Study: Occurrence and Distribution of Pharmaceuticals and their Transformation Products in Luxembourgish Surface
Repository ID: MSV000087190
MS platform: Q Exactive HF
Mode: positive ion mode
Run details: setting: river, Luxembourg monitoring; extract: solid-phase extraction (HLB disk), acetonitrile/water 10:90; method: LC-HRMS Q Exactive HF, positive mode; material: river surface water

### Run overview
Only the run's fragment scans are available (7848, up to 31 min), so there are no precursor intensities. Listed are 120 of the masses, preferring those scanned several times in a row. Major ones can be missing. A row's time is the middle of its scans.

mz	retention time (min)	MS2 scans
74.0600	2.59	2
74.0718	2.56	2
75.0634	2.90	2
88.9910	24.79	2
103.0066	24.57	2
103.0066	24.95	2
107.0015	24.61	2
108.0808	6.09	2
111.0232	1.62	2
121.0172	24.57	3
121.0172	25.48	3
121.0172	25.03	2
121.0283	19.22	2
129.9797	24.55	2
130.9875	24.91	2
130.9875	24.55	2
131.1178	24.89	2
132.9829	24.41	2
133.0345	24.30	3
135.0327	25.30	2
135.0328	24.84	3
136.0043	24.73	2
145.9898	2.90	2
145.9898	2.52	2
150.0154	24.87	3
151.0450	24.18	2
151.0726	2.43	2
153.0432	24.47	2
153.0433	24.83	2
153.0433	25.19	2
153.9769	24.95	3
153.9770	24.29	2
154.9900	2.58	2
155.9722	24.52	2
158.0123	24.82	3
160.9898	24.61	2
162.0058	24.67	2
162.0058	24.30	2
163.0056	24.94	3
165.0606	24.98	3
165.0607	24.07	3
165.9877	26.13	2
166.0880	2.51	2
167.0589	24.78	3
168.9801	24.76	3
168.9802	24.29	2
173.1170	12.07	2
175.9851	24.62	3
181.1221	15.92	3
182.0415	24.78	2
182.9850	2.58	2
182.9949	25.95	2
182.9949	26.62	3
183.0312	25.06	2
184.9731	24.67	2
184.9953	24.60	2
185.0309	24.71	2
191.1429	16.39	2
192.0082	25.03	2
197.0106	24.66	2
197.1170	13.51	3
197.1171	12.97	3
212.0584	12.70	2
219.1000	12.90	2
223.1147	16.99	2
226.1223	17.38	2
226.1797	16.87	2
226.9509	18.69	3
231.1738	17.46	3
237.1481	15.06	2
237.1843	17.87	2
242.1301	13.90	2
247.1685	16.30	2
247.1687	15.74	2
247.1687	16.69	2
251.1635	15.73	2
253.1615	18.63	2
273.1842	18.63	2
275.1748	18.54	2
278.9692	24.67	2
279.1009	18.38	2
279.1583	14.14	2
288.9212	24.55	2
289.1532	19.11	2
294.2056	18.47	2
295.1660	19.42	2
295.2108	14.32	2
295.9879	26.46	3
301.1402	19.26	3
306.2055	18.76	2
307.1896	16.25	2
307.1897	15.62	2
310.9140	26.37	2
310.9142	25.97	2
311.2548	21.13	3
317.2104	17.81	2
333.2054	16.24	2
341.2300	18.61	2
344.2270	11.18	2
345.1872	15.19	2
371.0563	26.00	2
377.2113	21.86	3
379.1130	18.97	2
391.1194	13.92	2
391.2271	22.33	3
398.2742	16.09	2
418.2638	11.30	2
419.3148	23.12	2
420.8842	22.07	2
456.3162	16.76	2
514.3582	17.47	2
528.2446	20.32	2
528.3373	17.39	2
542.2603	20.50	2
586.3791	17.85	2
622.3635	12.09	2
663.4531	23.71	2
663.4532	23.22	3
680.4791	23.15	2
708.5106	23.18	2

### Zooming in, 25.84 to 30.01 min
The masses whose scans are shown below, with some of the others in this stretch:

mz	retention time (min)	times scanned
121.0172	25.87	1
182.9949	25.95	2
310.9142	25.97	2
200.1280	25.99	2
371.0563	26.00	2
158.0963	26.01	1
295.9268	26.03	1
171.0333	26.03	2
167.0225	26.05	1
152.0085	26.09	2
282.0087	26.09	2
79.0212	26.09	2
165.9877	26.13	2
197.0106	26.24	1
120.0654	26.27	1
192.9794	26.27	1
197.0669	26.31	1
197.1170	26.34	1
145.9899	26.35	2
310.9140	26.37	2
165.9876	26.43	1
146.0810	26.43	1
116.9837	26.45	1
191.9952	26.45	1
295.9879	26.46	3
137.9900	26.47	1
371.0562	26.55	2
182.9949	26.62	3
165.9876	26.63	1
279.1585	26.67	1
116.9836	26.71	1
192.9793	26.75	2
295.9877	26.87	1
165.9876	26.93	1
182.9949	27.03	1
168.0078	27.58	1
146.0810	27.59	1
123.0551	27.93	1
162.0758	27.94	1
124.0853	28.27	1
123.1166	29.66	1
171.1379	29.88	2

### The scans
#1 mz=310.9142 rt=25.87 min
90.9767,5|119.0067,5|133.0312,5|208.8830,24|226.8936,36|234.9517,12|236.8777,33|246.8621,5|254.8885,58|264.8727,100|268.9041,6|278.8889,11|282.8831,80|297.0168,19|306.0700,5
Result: Likely inorganic or metal-containing ion.

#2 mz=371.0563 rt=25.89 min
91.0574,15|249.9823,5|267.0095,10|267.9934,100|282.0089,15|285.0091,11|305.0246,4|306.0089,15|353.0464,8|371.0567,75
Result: No confident formula. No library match.

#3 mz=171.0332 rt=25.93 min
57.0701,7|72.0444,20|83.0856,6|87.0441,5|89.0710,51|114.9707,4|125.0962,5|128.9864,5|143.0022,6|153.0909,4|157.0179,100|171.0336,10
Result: Probably not a sample metabolite as such: calcium adduct ion, CaC6H11O3+.

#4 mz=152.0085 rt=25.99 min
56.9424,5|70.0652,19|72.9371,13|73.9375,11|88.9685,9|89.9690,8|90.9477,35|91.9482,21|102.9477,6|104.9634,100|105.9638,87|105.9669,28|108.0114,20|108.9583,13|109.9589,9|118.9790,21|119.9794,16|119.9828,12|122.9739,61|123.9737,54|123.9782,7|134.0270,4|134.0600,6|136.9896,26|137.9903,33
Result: Likely inorganic or metal-containing ion.

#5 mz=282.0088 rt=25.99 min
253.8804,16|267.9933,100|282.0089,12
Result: C13H10Cl2NO2+; most likely C13H9Cl2NO2 as [M+H]+. No structure assigned.
Peaks: 282.0089: C13H10Cl2NO2+ precursor; 267.9933: C12H8Cl2NO2+

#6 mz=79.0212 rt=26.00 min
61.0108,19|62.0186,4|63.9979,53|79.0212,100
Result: [M+H]+ of C2H6OS: Dimethyl sulfoxide, C[S+](C)[O-].
Peaks: 79.0212: C2H7OS+ precursor; 61.0108: C2H5S+
Possible structures for C2H6OS [M+H]+ (probability): Dimethyl sulfoxide, C[S+](C)[O-] (0.90); other (0.10)

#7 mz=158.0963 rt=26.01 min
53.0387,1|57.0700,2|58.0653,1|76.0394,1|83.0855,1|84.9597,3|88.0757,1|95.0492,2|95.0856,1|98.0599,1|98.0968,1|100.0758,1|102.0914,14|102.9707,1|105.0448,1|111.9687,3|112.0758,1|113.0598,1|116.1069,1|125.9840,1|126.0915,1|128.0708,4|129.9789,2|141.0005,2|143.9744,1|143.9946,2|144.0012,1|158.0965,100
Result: No confident formula. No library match.

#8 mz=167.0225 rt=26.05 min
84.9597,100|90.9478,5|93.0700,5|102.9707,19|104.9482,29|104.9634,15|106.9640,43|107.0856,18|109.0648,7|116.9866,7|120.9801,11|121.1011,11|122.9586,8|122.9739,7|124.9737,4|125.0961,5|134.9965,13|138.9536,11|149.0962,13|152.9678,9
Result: Likely inorganic or metal-containing ion.

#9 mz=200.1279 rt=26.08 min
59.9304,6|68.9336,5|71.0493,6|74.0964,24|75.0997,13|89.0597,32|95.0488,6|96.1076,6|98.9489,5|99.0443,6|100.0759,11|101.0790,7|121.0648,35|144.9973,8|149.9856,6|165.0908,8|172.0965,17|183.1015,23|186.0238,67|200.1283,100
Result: Ion formula C10H18NO3+; adduct and structure open.
Peaks: 200.1283: C10H18NO3+ precursor; 183.1015: C10H15O3+; 172.0965: C8H14NO3+; 165.0908: C10H13O2+; 121.0648: C8H9O+; 99.0443: C5H7O2+; 95.0488: C6H7O+; 89.0597: C4H9O2+; 71.0493: C4H7O+

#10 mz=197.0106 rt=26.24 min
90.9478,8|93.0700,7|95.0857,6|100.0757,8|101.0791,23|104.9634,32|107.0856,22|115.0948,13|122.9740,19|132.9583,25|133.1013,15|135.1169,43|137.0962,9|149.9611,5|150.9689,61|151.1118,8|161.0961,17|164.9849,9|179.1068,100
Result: Losses from the precursor: C2H6O to 150.9689. No confident formula. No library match.

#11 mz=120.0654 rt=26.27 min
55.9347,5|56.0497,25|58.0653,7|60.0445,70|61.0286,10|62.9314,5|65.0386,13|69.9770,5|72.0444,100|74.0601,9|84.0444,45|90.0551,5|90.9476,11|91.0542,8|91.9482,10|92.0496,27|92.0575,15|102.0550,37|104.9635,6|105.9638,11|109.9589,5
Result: Losses from the precursor: H2O to 102.0550, 2 H2O to 84.0444, C2H4O2 to 60.0445, CH2O2 + H2O to 56.0497. Ranked ion formulas (unconfirmed): C4H10NO3+, score 0.92. The first would be C4H9NO3 as [M+H]+. Under C4H10NO3+: fragment formulas: 102.0550 C4H8NO2+, 90.0551 C3H8NO2+, 84.0444 C4H6NO+, 74.0601 C3H8NO+, 72.0444 C3H6NO+, 61.0286 C2H5O2+, 60.0445 C2H6NO+, 58.0653 C3H8N+, 56.0497 C3H6N+. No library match.

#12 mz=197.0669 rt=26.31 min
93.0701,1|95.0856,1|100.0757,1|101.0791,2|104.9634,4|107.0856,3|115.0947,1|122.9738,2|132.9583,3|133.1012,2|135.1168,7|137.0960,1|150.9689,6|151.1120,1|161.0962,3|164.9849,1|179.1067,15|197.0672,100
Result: By mass alone: 93.0701 C7H9+. No confident formula. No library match.

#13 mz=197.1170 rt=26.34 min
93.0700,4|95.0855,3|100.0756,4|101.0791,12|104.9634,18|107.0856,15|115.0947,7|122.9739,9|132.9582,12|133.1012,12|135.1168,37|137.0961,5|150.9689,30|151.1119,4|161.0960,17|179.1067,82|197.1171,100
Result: [M+H]+ of C11H16O3, probably Loliolide, CC1(C)CC(O)CC2(C)OC(=O)C=C12.
Peaks: 197.1171: C11H17O3+ precursor; 179.1067: C11H15O2+; 161.0960: C11H13O+; 151.1119: C10H15O+; 137.0961: C9H13O+; 135.1168: C10H15+; 133.1012: C10H13+; 107.0856: C8H11+; 95.0855: C7H11+; 93.0700: C7H9+
Possible structures for C11H16O3 [M+H]+ (probability): Loliolide, CC1(C)CC(O)CC2(C)OC(=O)C=C12 (0.80); other (0.20)

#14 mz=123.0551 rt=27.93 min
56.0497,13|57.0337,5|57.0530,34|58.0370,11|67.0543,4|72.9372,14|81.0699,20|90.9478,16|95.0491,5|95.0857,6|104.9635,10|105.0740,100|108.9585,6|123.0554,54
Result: Tentative composition C6H7N2O+. The call may need more than this one scan. Much of the strong signal is not assigned to this ion.

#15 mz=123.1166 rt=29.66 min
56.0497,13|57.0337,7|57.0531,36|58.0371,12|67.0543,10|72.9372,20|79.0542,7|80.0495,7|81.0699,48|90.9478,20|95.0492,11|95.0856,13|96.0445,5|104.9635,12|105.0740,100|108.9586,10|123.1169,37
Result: Tentative composition C9H15+. Possibly formed in the source.

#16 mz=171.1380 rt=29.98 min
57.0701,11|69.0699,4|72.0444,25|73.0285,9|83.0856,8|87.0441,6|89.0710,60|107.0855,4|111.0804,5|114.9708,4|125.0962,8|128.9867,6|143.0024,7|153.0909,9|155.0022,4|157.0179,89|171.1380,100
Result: C10H19O2+; most likely C10H18O2 as [M+H]+. No structure assigned.

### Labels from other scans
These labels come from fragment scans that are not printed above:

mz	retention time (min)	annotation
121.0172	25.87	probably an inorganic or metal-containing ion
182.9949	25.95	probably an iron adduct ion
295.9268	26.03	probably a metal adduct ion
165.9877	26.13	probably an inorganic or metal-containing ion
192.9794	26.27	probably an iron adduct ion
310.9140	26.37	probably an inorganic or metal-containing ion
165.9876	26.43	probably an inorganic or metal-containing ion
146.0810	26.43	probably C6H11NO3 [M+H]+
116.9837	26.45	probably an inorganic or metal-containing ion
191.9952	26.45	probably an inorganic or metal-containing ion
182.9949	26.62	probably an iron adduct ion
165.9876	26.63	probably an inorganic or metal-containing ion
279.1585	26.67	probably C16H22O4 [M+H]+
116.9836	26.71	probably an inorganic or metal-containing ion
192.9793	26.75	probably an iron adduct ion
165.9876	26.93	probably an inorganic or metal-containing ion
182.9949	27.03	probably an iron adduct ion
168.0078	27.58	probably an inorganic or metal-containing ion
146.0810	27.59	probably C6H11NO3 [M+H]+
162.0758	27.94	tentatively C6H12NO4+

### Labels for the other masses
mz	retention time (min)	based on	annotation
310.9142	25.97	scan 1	probably an inorganic or metal-containing ion
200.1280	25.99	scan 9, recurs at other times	C10H18NO3+ (perhaps background, or a peak's tail)
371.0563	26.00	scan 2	unassigned
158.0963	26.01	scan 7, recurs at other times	unassigned (perhaps background, or a peak's tail)
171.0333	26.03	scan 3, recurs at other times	probably a calcium adduct ion (perhaps background, or a peak's tail)
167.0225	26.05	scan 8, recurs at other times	probably an inorganic or metal-containing ion (perhaps background, or a peak's tail)
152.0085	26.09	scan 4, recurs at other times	probably an inorganic or metal-containing ion (perhaps background, or a peak's tail)
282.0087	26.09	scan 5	probably C13H9Cl2NO2 [M+H]+
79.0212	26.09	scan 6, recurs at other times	Dimethyl sulfoxide, C2H6OS [M+H]+, usually a lab contaminant (perhaps background, or a peak's tail)
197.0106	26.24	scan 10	unassigned
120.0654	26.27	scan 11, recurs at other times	unassigned (perhaps background, or a peak's tail)
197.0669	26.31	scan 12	unassigned
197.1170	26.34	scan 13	likely Loliolide, C11H16O3 [M+H]+
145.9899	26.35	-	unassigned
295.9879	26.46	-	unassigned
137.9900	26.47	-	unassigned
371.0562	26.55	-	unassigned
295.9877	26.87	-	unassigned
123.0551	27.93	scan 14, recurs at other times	tentatively C6H7N2O+ (the spectrum may be mixed) (perhaps background, or a peak's tail)
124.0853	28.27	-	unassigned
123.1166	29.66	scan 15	tentatively C9H15+
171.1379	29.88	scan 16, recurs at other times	probably C10H18O2 [M+H]+ (perhaps background, or a peak's tail)